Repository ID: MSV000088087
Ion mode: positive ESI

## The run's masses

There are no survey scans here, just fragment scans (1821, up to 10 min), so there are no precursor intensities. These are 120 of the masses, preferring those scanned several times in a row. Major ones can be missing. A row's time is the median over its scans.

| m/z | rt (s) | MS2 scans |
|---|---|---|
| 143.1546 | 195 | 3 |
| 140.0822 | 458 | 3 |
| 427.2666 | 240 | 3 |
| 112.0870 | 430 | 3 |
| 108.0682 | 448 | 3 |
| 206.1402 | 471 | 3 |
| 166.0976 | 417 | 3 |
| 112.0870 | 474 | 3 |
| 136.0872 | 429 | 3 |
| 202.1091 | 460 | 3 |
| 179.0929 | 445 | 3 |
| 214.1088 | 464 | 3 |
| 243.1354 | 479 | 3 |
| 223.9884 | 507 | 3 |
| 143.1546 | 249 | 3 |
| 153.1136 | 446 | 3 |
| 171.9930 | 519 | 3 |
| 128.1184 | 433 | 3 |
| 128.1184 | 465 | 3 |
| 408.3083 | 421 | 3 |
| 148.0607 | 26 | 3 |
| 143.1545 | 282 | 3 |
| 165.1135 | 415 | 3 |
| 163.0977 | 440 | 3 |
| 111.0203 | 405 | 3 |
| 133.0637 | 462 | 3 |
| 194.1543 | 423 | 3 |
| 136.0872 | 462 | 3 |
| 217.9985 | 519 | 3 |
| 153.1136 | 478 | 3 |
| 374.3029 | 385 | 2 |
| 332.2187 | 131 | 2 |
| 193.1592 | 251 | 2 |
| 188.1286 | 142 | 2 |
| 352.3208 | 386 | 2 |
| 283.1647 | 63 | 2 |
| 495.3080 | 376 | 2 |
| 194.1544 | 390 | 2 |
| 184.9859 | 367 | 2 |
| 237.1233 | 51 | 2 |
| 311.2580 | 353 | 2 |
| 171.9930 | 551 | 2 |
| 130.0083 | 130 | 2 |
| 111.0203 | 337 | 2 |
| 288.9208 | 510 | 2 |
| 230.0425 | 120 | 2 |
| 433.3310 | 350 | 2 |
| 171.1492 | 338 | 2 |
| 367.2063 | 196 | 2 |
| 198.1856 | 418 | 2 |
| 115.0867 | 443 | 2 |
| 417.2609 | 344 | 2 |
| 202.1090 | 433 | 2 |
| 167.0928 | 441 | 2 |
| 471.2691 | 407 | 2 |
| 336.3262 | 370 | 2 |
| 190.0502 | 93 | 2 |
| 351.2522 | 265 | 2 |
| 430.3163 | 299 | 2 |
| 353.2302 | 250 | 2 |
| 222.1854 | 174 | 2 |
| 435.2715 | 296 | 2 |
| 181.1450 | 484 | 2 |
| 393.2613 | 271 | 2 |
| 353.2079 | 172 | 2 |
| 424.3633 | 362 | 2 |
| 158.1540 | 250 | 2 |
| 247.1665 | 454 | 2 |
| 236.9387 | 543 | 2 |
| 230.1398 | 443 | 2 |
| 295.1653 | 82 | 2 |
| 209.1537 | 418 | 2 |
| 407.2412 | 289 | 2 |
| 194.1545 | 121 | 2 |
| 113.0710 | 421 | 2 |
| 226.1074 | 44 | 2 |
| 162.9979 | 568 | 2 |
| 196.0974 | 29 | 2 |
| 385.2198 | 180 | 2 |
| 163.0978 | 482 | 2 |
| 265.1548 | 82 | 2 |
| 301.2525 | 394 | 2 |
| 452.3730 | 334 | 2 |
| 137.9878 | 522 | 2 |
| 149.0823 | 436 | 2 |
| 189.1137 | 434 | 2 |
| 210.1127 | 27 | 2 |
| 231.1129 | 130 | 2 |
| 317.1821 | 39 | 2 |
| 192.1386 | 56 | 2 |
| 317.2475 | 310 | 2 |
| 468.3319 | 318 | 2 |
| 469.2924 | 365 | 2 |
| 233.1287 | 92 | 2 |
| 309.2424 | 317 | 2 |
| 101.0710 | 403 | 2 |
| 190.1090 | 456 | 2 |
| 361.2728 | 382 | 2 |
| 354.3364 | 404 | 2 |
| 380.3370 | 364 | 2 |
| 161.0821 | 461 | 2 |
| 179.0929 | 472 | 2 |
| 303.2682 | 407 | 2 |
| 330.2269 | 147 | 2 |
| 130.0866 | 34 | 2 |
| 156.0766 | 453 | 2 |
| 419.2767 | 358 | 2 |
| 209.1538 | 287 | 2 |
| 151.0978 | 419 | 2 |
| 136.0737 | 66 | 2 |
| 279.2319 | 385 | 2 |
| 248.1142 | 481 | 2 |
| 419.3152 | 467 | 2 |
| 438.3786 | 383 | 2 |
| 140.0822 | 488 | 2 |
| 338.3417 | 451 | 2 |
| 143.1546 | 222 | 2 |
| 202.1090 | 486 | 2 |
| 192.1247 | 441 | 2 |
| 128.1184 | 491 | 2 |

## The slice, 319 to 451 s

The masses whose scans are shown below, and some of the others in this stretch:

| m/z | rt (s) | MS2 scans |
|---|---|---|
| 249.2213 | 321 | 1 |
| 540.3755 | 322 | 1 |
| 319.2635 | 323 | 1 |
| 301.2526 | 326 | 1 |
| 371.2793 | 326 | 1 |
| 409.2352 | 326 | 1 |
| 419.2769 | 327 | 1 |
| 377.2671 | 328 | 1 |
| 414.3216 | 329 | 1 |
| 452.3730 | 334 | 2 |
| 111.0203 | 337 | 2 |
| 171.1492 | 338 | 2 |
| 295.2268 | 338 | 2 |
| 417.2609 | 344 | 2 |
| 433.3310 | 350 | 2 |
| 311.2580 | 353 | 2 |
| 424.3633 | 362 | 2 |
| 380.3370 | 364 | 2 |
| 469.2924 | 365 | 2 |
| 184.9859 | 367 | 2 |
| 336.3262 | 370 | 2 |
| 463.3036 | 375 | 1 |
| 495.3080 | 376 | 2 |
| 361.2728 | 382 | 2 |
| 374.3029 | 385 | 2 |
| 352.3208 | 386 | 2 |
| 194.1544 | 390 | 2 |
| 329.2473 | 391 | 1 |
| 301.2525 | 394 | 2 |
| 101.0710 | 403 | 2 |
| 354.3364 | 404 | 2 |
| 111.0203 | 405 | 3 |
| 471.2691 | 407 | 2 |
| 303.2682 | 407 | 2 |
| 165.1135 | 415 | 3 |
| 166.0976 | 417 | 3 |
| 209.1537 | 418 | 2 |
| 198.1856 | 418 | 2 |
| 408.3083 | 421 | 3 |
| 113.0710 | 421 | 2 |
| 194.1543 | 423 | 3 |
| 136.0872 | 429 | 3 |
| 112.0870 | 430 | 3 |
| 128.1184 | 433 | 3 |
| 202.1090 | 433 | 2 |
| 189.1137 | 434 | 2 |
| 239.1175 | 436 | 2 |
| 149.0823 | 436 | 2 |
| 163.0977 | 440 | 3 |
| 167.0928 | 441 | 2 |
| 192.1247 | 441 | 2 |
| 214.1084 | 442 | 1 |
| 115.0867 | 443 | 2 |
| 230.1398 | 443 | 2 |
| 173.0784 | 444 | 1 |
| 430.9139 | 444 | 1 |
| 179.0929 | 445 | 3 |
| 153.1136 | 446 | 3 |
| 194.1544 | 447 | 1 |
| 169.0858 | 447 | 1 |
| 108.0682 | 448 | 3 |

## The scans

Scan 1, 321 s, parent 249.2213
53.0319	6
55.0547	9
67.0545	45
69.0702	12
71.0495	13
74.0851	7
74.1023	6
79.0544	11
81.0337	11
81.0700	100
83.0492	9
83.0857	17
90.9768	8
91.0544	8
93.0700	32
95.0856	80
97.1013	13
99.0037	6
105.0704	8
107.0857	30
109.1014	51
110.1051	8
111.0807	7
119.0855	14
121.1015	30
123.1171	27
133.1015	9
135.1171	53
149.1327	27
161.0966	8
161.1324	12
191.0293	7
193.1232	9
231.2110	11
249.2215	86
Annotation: Ion formula C17H29O+; adduct and structure open.
Fragment ions:
- 249.2215 = C17H29O+ (precursor)
- 231.2110 = C17H27+ (loss of H2O)
- 161.1324 = C12H17+ (loss of C5H12O)
- 149.1327 = C11H17+
- 135.1171 = C10H15+
- 133.1015 = C10H13+
- 123.1171 = C9H15+
- 121.1015 = C9H13+
- 119.0855 = C9H11+
- 111.0807 = C7H11O+
- 109.1014 = C8H13+
- 107.0857 = C8H11+
- 105.0704 = C8H9+
- 97.1013 = C7H13+
- 95.0856 = C7H11+
- 93.0700 = C7H9+
- 91.0544 = C7H7+
- 83.0857 = C6H11+
- 83.0492 = C5H7O+
- 81.0700 = C6H9+
- 81.0337 = C5H5O+
- 79.0544 = C6H7+
- 71.0495 = C4H7O+
- 69.0702 = C5H9+
- 67.0545 = C5H7+
- 55.0547 = C4H7+

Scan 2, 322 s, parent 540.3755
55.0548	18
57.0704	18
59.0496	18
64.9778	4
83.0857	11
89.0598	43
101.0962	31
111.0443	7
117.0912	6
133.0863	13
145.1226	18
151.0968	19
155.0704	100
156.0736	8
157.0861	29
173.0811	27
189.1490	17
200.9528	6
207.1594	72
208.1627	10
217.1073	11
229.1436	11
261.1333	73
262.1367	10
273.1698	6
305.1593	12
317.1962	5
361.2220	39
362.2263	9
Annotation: Ion C26H54NO10+, likely [M+NH4]+ of C26H50O10; structure open.
Fragment ions:
- 273.1698 = C14H25O5+
- 261.1333 = C12H21O6+
- 229.1436 = C12H21O4+
- 217.1073 = C10H17O5+
- 207.1594 = C10H23O4+
- 189.1490 = C10H21O3+
- 173.0811 = C8H13O4+
- 157.0861 = C8H13O3+
- 155.0704 = C8H11O3+
- 151.0968 = C6H15O4+
- 145.1226 = C8H17O2+
- 133.0863 = C6H13O3+
- 117.0912 = C6H13O2+
- 111.0443 = C6H7O2+
- 101.0962 = C6H13O+
- 89.0598 = C4H9O2+
- 83.0857 = C6H11+
- 59.0496 = C3H7O+
- 57.0704 = C4H9+
- 55.0548 = C4H7+
Candidates for C26H50O10 [M+NH4]+, with the chance of each:
- bis[2-[2-(2-butoxyethoxy)ethoxy]ethyl] hexanedioate, CCCCOCCOCCOCCOC(=O)CCCCC(=O)OCCOCCOCCOCCCC (0.47)
- not listed (0.53)

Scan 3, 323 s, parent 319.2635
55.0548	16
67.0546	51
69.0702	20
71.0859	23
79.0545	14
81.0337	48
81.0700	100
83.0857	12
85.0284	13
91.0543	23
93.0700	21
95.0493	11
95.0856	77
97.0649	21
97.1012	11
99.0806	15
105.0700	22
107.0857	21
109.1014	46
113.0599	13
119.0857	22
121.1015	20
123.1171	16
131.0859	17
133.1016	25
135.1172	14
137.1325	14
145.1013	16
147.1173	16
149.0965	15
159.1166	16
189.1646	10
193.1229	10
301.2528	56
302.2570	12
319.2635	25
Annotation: Ion formula C21H35O2+; adduct and structure open.
Fragment ions:
- 319.2635 = C21H35O2+ (precursor)
- 301.2528 = C21H33O+ (loss of H2O)
- 193.1229 = C12H17O2+
- 189.1646 = C14H21+
- 159.1166 = C12H15+
- 149.0965 = C10H13O+
- 147.1173 = C11H15+
- 145.1013 = C11H13+
- 137.1325 = C10H17+
- 135.1172 = C10H15+
- 133.1016 = C10H13+
- 131.0859 = C10H11+
- 123.1171 = C9H15+
- 121.1015 = C9H13+
- 119.0857 = C9H11+
- 113.0599 = C6H9O2+
- 109.1014 = C8H13+
- 107.0857 = C8H11+
- 105.0700 = C8H9+
- 99.0806 = C6H11O+
- 97.1012 = C7H13+
- 97.0649 = C6H9O+
- 95.0856 = C7H11+
- 95.0493 = C6H7O+
- 93.0700 = C7H9+
- 91.0543 = C7H7+
- 85.0284 = C4H5O2+
- 83.0857 = C6H11+
- 81.0700 = C6H9+
- 81.0337 = C5H5O+
- 79.0545 = C6H7+
- 71.0859 = C5H11+
- 69.0702 = C5H9+
- 67.0546 = C5H7+
- 55.0548 = C4H7+

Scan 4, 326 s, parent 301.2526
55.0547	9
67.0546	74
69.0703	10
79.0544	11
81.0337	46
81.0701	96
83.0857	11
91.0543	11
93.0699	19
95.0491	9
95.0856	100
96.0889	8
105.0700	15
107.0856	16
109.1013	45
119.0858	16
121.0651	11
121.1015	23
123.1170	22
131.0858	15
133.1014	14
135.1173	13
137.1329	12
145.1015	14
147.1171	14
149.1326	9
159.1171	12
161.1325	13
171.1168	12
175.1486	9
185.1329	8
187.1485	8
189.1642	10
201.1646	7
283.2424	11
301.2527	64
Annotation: Ion formula C21H33O+; adduct and structure open.
Fragment ions:
- 301.2527 = C21H33O+ (precursor)
- 283.2424 = C21H31+ (loss of H2O)
- 201.1646 = C15H21+
- 189.1642 = C14H21+
- 187.1485 = C14H19+
- 185.1329 = C14H17+
- 175.1486 = C13H19+
- 171.1168 = C13H15+
- 161.1325 = C12H17+
- 159.1171 = C12H15+
- 149.1326 = C11H17+
- 147.1171 = C11H15+
- 145.1015 = C11H13+
- 137.1329 = C10H17+
- 135.1173 = C10H15+
- 133.1014 = C10H13+
- 131.0858 = C10H11+
- 123.1170 = C9H15+
- 121.1015 = C9H13+
- 121.0651 = C8H9O+
- 119.0858 = C9H11+
- 109.1013 = C8H13+
- 107.0856 = C8H11+
- 105.0700 = C8H9+
- 95.0856 = C7H11+
- 95.0491 = C6H7O+
- 93.0699 = C7H9+
- 91.0543 = C7H7+
- 83.0857 = C6H11+
- 81.0701 = C6H9+
- 81.0337 = C5H5O+
- 79.0544 = C6H7+
- 69.0703 = C5H9+
- 67.0546 = C5H7+
- 55.0547 = C4H7+

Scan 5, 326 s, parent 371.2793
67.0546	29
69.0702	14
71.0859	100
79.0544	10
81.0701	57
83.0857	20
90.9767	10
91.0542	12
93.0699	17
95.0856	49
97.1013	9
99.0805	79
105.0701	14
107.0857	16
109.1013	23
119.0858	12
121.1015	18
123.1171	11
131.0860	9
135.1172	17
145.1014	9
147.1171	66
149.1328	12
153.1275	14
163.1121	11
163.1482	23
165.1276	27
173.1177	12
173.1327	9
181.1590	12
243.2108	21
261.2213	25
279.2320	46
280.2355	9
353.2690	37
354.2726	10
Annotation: Likely the lipid MG 18:2;O (C21H38O5, [M+H]+).
Fragment ions:
- 353.2690 = C21H37O4+ (loss of H2O)
- 279.2320 = C18H31O2+ (loss of C3H8O3)
- 261.2213 = C18H29O+
- 243.2108 = C18H27+
- 181.1590 = C12H21O+
- 173.1327 = C13H17+
- 173.1177 = C9H17O3+
- 165.1276 = C11H17O+
- 163.1482 = C12H19+
- 163.1121 = C11H15O+
- 153.1275 = C10H17O+
- 149.1328 = C11H17+
- 147.1171 = C11H15+
- 145.1014 = C11H13+
- 135.1172 = C10H15+
- 131.0860 = C10H11+
- 123.1171 = C9H15+
- 121.1015 = C9H13+
- 119.0858 = C9H11+
- 109.1013 = C8H13+
- 107.0857 = C8H11+
- 105.0701 = C8H9+
- 99.0805 = C6H11O+
- 97.1013 = C7H13+
- 95.0856 = C7H11+
- 93.0699 = C7H9+
- 91.0542 = C7H7+
- 83.0857 = C6H11+
- 81.0701 = C6H9+
- 79.0544 = C6H7+
- 71.0859 = C5H11+
- 69.0702 = C5H9+
- 67.0546 = C5H7+

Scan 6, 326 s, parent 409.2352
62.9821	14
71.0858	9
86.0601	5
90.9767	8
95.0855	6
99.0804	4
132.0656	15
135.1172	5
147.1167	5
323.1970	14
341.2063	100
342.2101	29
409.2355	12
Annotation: Elutes with scan 5, and the two masses fit one molecule, C21H38O5, as [M+H]+ there and [M+K]+ here. Without that clue: By mass alone: 147.1167 C11H15+, 135.1172 C10H15+, 132.0656 C5H10NO3+, 95.0855 C7H11+, 71.0858 C5H11+. No formula scored well. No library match.

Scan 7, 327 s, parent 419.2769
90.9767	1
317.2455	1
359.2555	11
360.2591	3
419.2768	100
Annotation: Ion C23H40NaO5+, likely [M+Na]+ of C23H40O5; structure open.
Fragment ions:
- 419.2768 = C23H40NaO5+ (precursor)
- 359.2555 = C21H36NaO3+ (loss of C2H4O2)
- 317.2455 = C19H34NaO2+
Candidates for C23H40O5 [M+Na]+, with the chance of each:
- CCCCCC=CCC=CCCCCCCCC(=O)C(O)C(O)COC(C)=O (0.04)
- C=CCCCCCCCC(OC(C)=O)C1CC(OC(C)=O)C(CCCCC)O1 (0.03)
- CC(=O)OCC(O)CC(=O)CCCCCCCC=CCC=CCCCCCO (in silico) (0.03)
- not listed (0.90)

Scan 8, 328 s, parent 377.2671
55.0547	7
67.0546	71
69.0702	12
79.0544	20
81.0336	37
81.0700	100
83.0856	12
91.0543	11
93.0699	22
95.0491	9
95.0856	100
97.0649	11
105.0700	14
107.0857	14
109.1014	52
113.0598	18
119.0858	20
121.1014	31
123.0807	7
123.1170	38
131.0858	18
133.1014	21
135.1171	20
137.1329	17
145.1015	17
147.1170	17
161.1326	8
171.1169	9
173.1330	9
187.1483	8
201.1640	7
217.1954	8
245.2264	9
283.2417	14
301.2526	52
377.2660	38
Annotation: A weak lead: MG 18:2, C21H38O4, [M+Na]+.
Fragment ions:
- 377.2660 = C21H38NaO4+ (precursor)
- 301.2526 = C21H33O+
- 283.2417 = C21H31+
- 245.2264 = C18H29+
- 217.1954 = C16H25+
- 201.1640 = C15H21+
- 187.1483 = C14H19+
- 173.1330 = C13H17+
- 171.1169 = C13H15+
- 161.1326 = C12H17+
- 147.1170 = C11H15+
- 145.1015 = C11H13+
- 137.1329 = C10H17+
- 135.1171 = C10H15+
- 133.1014 = C10H13+
- 131.0858 = C10H11+
- 123.1170 = C9H15+
- 123.0807 = C8H11O+
- 121.1014 = C9H13+
- 119.0858 = C9H11+
- 113.0598 = C6H9O2+
- 109.1014 = C8H13+
- 107.0857 = C8H11+
- 105.0700 = C8H9+
- 97.0649 = C6H9O+
- 95.0856 = C7H11+
- 95.0491 = C6H7O+
- 93.0699 = C7H9+
- 91.0543 = C7H7+
- 83.0856 = C6H11+
- 81.0700 = C6H9+
- 81.0336 = C5H5O+
- 79.0544 = C6H7+
- 69.0702 = C5H9+
- 67.0546 = C5H7+
- 55.0547 = C4H7+

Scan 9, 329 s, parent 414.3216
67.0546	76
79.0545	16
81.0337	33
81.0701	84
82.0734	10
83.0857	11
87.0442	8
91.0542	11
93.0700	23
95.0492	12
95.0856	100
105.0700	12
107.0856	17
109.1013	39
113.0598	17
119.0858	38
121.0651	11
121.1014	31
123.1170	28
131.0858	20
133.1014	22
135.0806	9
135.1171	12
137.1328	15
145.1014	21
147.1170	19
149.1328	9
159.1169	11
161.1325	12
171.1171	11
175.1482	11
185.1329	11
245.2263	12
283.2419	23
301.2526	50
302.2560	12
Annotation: Appears at about the same time as scan 7, and together they fit one molecule, C23H40O5, as [M+Na]+ there and [M+NH4]+ here. That would make the ion C23H44NO5+.
Fragment ions:
- 185.1329 = C14H17+
- 175.1482 = C13H19+
- 171.1171 = C13H15+
- 161.1325 = C12H17+
- 159.1169 = C12H15+
- 149.1328 = C11H17+
- 147.1170 = C11H15+
- 145.1014 = C11H13+
- 137.1328 = C10H17+
- 135.1171 = C10H15+
- 133.1014 = C10H13+
- 131.0858 = C10H11+
- 123.1170 = C9H15+
- 121.1014 = C9H13+
- 121.0651 = C8H9O+
- 119.0858 = C9H11+
- 109.1013 = C8H13+
- 107.0856 = C8H11+
- 105.0700 = C8H9+
- 95.0856 = C7H11+
- 95.0492 = C6H7O+
- 93.0700 = C7H9+
- 91.0542 = C7H7+
- 83.0857 = C6H11+
- 81.0701 = C6H9+
- 79.0545 = C6H7+
- 67.0546 = C5H7+

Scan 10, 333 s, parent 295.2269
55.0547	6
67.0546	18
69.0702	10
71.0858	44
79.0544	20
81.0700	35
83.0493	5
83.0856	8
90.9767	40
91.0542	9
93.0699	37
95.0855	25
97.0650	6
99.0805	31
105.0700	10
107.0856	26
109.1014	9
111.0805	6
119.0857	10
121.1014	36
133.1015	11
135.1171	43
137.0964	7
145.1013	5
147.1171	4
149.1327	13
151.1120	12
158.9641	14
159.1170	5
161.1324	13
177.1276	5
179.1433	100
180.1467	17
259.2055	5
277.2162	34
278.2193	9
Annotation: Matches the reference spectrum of FA 18:3;O: C18H30O3, ion [M+H]+.
Fragment ions:
- 277.2162 = C18H29O2+ (loss of H2O)
- 179.1433 = C12H19O+
- 177.1276 = C12H17O+
- 161.1324 = C12H17+
- 159.1170 = C12H15+
- 151.1120 = C10H15O+
- 149.1327 = C11H17+
- 147.1171 = C11H15+
- 145.1013 = C11H13+
- 137.0964 = C9H13O+
- 135.1171 = C10H15+
- 133.1015 = C10H13+
- 121.1014 = C9H13+
- 119.0857 = C9H11+
- 109.1014 = C8H13+
- 107.0856 = C8H11+
- 105.0700 = C8H9+
- 99.0805 = C6H11O+
- 97.0650 = C6H9O+
- 95.0855 = C7H11+
- 93.0699 = C7H9+
- 91.0542 = C7H7+
- 83.0856 = C6H11+
- 83.0493 = C5H7O+
- 81.0700 = C6H9+
- 79.0544 = C6H7+
- 71.0858 = C5H11+
- 69.0702 = C5H9+
- 67.0546 = C5H7+
- 55.0547 = C4H7+

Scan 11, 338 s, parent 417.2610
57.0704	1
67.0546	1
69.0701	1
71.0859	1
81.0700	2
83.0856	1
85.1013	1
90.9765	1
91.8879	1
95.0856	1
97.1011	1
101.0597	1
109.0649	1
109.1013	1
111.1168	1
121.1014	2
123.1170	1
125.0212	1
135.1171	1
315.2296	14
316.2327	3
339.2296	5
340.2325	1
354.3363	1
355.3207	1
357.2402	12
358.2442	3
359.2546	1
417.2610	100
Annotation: Ion C23H38NaO5+, likely [M+Na]+ of C23H38O5; structure open.
Fragment ions:
- 417.2610 = C23H38NaO5+ (precursor)
- 357.2402 = C21H34NaO3+ (loss of C2H4O2)
- 339.2296 = C21H32NaO2+ (loss of C2H6O3)
- 315.2296 = C19H32NaO2+
- 135.1171 = C10H15+
- 125.0212 = C4H6NaO3+
- 123.1170 = C9H15+
- 121.1014 = C9H13+
- 111.1168 = C8H15+
- 109.1013 = C8H13+
- 109.0649 = C7H9O+
- 101.0597 = C5H9O2+
- 97.1011 = C7H13+
- 95.0856 = C7H11+
- 85.1013 = C6H13+
- 83.0856 = C6H11+
- 81.0700 = C6H9+
- 71.0859 = C5H11+
- 69.0701 = C5H9+
- 67.0546 = C5H7+
- 57.0704 = C4H9+

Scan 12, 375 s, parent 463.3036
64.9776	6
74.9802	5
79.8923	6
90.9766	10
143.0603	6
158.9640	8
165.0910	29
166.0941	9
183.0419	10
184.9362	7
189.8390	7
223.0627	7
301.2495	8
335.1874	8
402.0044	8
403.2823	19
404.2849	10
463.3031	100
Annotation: Ion formula C25H44NaO6+; adduct and structure open. Another ion of the same compound would help confirm this.

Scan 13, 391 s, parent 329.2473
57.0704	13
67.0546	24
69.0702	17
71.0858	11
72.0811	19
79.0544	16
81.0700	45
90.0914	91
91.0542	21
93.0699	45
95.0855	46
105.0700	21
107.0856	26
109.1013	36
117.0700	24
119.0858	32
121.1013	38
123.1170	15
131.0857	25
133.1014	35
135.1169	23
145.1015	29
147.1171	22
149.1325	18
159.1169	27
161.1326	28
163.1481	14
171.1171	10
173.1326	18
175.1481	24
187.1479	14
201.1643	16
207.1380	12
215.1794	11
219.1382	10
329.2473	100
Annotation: Ion formula C22H33O2+; adduct and structure open.
Fragment ions:
- 329.2473 = C22H33O2+ (precursor)
- 219.1382 = C14H19O2+
- 215.1794 = C16H23+
- 207.1380 = C13H19O2+
- 201.1643 = C15H21+
- 187.1479 = C14H19+
- 175.1481 = C13H19+
- 173.1326 = C13H17+
- 171.1171 = C13H15+
- 163.1481 = C12H19+
- 161.1326 = C12H17+
- 159.1169 = C12H15+
- 149.1325 = C11H17+
- 147.1171 = C11H15+
- 145.1015 = C11H13+
- 135.1169 = C10H15+
- 133.1014 = C10H13+
- 131.0857 = C10H11+
- 123.1170 = C9H15+
- 121.1013 = C9H13+
- 119.0858 = C9H11+
- 117.0700 = C9H9+
- 109.1013 = C8H13+
- 107.0856 = C8H11+
- 105.0700 = C8H9+
- 95.0855 = C7H11+
- 93.0699 = C7H9+
- 91.0542 = C7H7+
- 81.0700 = C6H9+
- 79.0544 = C6H7+
- 71.0858 = C5H11+
- 69.0702 = C5H9+
- 67.0546 = C5H7+
- 57.0704 = C4H9+

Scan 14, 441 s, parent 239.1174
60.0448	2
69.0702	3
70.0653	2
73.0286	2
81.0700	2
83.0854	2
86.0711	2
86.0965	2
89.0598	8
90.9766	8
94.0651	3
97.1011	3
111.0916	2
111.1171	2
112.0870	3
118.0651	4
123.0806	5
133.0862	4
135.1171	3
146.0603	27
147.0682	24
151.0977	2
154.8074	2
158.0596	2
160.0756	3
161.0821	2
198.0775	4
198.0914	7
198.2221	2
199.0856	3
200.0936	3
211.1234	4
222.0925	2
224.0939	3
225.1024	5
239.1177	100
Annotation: Ion C15H15N2O+, likely [M+H]+ of C15H14N2O; structure open. This scan alone may not settle the call.
Fragment ions:
- 239.1177 = C15H15N2O+ (precursor)
- 225.1024 = C14H13N2O+ (loss of CH2)
- 224.0939 = C14H12N2O+•
- 222.0925 = C15H12NO+ (loss of NH3)
- 211.1234 = C14H15N2+ (loss of CO)
- 198.0914 = C13H12NO+ (loss of C2H3N)
- 160.0756 = C10H10NO+ (loss of C5H5N)
- 158.0596 = C10H8NO+ (loss of C5H7N)
- 147.0682 = C9H9NO+•
- 146.0603 = C9H8NO+ (loss of C6H7N)
- 123.0806 = C8H11O+
- 118.0651 = C8H8N+
- 94.0651 = C6H8N+
- 81.0700 = C6H9+
- 70.0653 = C4H8N+
- 69.0702 = C5H9+
- 60.0448 = C2H6NO+
Candidates for C15H14N2O [M+H]+, with the chance of each:
- 1-methyl-3-(pyridin-4-ylmethyl)-3H-indol-2-one, CN1C(=O)C(Cc2ccncc2)c2ccccc21 (0.08)
- 1-methyl-3-(pyridin-3-ylmethyl)-3H-indol-2-one, CN1C(=O)C(Cc2cccnc2)c2ccccc21 (0.03)
- not listed (0.89)

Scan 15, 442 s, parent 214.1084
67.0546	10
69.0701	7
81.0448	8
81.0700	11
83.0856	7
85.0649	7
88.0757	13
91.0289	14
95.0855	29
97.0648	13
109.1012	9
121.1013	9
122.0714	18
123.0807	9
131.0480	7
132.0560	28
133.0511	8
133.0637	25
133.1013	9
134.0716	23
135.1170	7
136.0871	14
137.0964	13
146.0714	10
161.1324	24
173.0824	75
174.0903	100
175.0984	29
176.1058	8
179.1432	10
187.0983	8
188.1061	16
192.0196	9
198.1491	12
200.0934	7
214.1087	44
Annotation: Tentative composition C11H12N5+.
Fragment ions:
- 214.1087 = C11H12N5+ (precursor)
- 200.0934 = C10H10N5+ (loss of CH2)
- 188.1061 = C10H12N4+•
- 187.0983 = C10H11N4+ (loss of HCN)
- 175.0984 = C9H11N4+ (loss of C2HN)
- 174.0903 = C9H10N4+•
- 173.0824 = C9H9N4+ (loss of C2H3N)
- 146.0714 = C8H8N3+ (loss of C3H4N2)
- 136.0871 = C7H10N3+ (loss of C4H2N2)
- 134.0716 = C7H8N3+ (loss of C4H4N2)
- 133.0637 = C7H7N3+•
- 133.0511 = C6H5N4+ (loss of C5H7N)
- 132.0560 = C7H6N3+ (loss of C4H6N2)
- 122.0714 = C6H8N3+ (loss of C5H4N2)
- 91.0289 = C5H3N2+
- 81.0700 = C6H9+
- 81.0448 = C4H5N2+
- 69.0701 = C5H9+
- 67.0546 = C5H7+

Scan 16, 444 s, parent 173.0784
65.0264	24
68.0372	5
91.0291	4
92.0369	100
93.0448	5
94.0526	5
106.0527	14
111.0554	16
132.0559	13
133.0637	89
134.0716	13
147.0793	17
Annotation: By mass alone: 134.0716 C7H8N3+, 111.0554 C5H7N2O+, 93.0448 C5H5N2+. No formula scored well. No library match.

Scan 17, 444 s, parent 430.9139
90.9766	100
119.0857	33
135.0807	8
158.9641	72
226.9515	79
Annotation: Likely salt cluster ion.

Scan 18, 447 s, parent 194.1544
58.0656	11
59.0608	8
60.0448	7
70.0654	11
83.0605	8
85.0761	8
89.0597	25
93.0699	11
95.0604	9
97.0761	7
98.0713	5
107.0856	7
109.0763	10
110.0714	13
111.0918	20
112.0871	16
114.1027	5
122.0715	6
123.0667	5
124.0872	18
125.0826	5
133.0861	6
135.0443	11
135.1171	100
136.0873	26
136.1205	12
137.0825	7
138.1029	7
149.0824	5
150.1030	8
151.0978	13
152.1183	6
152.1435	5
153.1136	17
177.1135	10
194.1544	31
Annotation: Tentative composition C12H20NO+. This spectrum alone may not be enough to confirm it.

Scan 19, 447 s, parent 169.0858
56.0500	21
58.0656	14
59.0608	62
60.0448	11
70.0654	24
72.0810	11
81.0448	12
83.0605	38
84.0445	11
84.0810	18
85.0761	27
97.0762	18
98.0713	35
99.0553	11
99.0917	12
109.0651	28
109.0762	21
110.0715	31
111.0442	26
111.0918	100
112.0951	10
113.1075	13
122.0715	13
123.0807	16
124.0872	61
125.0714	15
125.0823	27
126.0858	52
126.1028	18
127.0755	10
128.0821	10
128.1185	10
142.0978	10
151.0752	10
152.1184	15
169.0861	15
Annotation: Mass differences fit CH2O2 to 123.0807, C2H4O2 to 109.0651. By mass alone: 128.0821 C5H10N3O+, 127.0755 C7H11O2+, 125.0714 C6H9N2O+, 124.0872 C6H10N3+, 123.0807 C8H11O+, 122.0715 C6H8N3+, 111.0918 C6H11N2+, 111.0442 C6H7O2+, 110.0715 C5H8N3+, 109.0762 C6H9N2+, 109.0651 C7H9O+, 99.0917 C5H11N2+, 99.0553 C4H7N2O+, 98.0713 C4H8N3+, 97.0762 C5H9N2+, 60.0448 C2H6NO+, 59.0608 C2H7N2+, 58.0656 C3H8N+. Commonly read as 110.0715 (histidine immonium), though other structures fit. No formula scored well. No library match.

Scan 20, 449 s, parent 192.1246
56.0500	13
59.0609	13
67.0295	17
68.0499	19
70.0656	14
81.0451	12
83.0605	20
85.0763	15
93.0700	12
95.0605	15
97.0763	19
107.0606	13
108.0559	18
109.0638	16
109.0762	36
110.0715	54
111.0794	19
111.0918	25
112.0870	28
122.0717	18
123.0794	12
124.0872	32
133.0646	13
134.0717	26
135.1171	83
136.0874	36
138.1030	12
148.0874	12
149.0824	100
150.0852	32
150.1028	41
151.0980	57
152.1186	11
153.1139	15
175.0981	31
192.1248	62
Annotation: Tentative composition C9H14N5+.
Fragment ions:
- 192.1248 = C9H14N5+ (precursor)
- 175.0981 = C9H11N4+ (loss of NH3)
- 153.1139 = C7H13N4+ (loss of C2HN)
- 152.1186 = C8H14N3+ (loss of CN2)
- 151.0980 = C7H11N4+ (loss of C2H3N)
- 150.1028 = C8H12N3+ (loss of CH2N2)
- 149.0824 = C7H9N4+ (loss of C2H5N)
- 148.0874 = C8H10N3+ (loss of CH4N2)
- 138.1030 = C7H12N3+ (loss of C2H2N2)
- 136.0874 = C7H10N3+ (loss of C2H4N2)
- 134.0717 = C7H8N3+ (loss of C2H6N2)
- 133.0646 = C7H7N3+•
- 124.0872 = C6H10N3+ (loss of C3H4N2)
- 123.0794 = C6H9N3+•
- 122.0717 = C6H8N3+ (loss of C3H6N2)
- 112.0870 = C5H10N3+ (loss of C4H4N2)
- 111.0918 = C6H11N2+ (loss of C3H3N3)
- 110.0715 = C5H8N3+ (loss of C4H6N2)
- 109.0762 = C6H9N2+ (loss of C3H5N3)
- 109.0638 = C5H7N3+•
- 108.0559 = C5H6N3+ (loss of C4H8N2)
- 107.0606 = C6H7N2+ (loss of C3H7N3)
- 97.0763 = C5H9N2+ (loss of C4H5N3)
- 95.0605 = C5H7N2+ (loss of C4H7N3)
- 85.0763 = C4H9N2+
- 83.0605 = C4H7N2+
- 81.0451 = C4H5N2+
- 70.0656 = C4H8N+
- 68.0499 = C4H6N+
- 67.0295 = C3H3N2+
- 59.0609 = C2H7N2+
- 56.0500 = C3H6N+

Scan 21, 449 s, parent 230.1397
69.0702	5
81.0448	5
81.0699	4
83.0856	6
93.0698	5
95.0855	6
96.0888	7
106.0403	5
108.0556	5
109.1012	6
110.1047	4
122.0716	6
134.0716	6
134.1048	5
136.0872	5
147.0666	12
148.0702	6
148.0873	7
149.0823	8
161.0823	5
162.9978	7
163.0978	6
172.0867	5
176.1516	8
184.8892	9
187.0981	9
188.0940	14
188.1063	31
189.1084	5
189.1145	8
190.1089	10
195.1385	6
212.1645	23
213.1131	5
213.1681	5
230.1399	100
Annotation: Tentative composition C12H16N5+. Another ion of the same compound would help confirm this.
Fragment ions:
- 230.1399 = C12H16N5+ (precursor)
- 213.1131 = C12H13N4+ (loss of NH3)
- 189.1145 = C10H13N4+ (loss of C2H3N)
- 188.1063 = C10H12N4+•
- 188.0940 = C9H10N5+ (loss of C3H6)
- 187.0981 = C10H11N4+ (loss of C2H5N)
- 172.0867 = C10H10N3+ (loss of C2H6N2)
- 163.0978 = C8H11N4+ (loss of C4H5N)
- 161.0823 = C8H9N4+ (loss of C4H7N)
- 149.0823 = C7H9N4+ (loss of C5H7N)
- 148.0873 = C8H10N3+ (loss of C4H6N2)
- 147.0666 = C7H7N4+ (loss of C5H9N)
- 136.0872 = C7H10N3+ (loss of C5H6N2)
- 134.0716 = C7H8N3+ (loss of C5H8N2)
- 122.0716 = C6H8N3+
- 109.1012 = C8H13+
- 108.0556 = C5H6N3+
- 106.0403 = C5H4N3+
- 95.0855 = C7H11+
- 93.0698 = C7H9+
- 83.0856 = C6H11+
- 81.0699 = C6H9+
- 81.0448 = C4H5N2+
- 69.0702 = C5H9+

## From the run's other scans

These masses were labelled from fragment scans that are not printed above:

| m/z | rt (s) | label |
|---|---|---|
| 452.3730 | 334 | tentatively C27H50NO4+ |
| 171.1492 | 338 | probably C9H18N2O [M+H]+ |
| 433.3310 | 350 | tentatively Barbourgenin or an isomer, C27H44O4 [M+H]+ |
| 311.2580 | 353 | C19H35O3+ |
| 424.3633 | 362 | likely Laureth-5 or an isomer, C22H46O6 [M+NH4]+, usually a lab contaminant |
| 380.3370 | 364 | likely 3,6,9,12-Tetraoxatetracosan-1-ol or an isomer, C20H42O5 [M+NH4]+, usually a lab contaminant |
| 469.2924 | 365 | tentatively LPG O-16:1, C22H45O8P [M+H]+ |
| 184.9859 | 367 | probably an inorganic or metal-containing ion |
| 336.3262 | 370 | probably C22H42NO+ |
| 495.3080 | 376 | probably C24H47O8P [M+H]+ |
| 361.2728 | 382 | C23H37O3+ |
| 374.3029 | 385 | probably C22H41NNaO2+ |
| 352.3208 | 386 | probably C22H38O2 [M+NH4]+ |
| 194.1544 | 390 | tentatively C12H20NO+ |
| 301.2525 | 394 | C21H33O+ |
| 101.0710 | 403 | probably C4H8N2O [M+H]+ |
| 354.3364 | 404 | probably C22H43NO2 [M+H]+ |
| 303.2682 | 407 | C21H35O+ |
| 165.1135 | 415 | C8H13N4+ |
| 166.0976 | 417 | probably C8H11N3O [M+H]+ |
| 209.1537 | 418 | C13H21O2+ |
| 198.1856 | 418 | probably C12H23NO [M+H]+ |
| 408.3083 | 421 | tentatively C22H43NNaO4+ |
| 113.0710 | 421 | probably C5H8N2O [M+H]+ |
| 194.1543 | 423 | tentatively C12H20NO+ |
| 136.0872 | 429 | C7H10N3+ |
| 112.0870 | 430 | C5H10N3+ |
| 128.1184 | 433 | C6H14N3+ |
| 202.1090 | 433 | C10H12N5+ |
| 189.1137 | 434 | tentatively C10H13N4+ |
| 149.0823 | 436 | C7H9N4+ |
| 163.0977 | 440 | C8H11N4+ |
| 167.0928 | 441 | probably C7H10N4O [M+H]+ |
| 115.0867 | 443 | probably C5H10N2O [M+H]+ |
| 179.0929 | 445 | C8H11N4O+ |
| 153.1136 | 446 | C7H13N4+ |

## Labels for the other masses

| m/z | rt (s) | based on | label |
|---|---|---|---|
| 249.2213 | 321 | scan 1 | C17H29O+ |
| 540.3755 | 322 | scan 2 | probably C26H50O10 [M+NH4]+ |
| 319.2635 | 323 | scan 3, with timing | probably [M+H-2H2O]+ of the molecule that gives 377.2671 (tentatively MG 18:2) |
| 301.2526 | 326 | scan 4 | C21H33O+ |
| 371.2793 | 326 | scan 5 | likely MG 18:2;O, C21H38O5 [M+H]+ |
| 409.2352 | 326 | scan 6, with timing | probably [M+K]+ of the molecule that gives 371.2793 (likely MG 18:2;O) |
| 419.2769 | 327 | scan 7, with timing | probably [M+Na]+ of the molecule that gives 414.3216 (C23H40O5) |
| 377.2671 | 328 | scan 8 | tentatively MG 18:2, C21H38O4 [M+Na]+ |
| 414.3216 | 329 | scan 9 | probably C23H40O5 [M+NH4]+ |
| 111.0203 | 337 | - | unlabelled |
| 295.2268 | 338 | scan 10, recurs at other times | putatively FA 18:3;O, C18H30O3 [M+H]+ (perhaps background, or a peak's tail) |
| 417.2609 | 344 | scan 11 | probably C23H38O5 [M+Na]+ |
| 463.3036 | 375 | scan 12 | probably C25H44NaO6+ |
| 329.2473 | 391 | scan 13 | C22H33O2+ |
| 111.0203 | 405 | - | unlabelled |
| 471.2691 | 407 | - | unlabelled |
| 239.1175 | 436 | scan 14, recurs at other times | probably C15H14N2O [M+H]+ (perhaps background, or a peak's tail) |
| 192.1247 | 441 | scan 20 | tentatively C9H14N5+ |
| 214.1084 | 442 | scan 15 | tentatively C11H12N5+ |
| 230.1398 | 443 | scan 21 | tentatively C12H16N5+ |
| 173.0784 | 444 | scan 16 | unlabelled |
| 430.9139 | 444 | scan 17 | probably a salt cluster ion |
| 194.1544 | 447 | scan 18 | tentatively C12H20NO+ |
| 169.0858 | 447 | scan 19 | unlabelled |
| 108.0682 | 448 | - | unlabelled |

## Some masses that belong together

- At 326 s, 2 masses probably come from one molecule, likely MG 18:2;O (C21H38O5): 371.2793 [M+H]+ and 409.2352 [M+K]+.
- At 328 s, 2 masses probably come from one molecule, tentatively MG 18:2 (C21H38O4): 377.2671 [M+Na]+ and 319.2635 [M+H-2H2O]+.
- At 329 s, 2 masses probably come from one molecule, C23H40O5: 414.3216 [M+NH4]+ and 419.2769 [M+Na]+.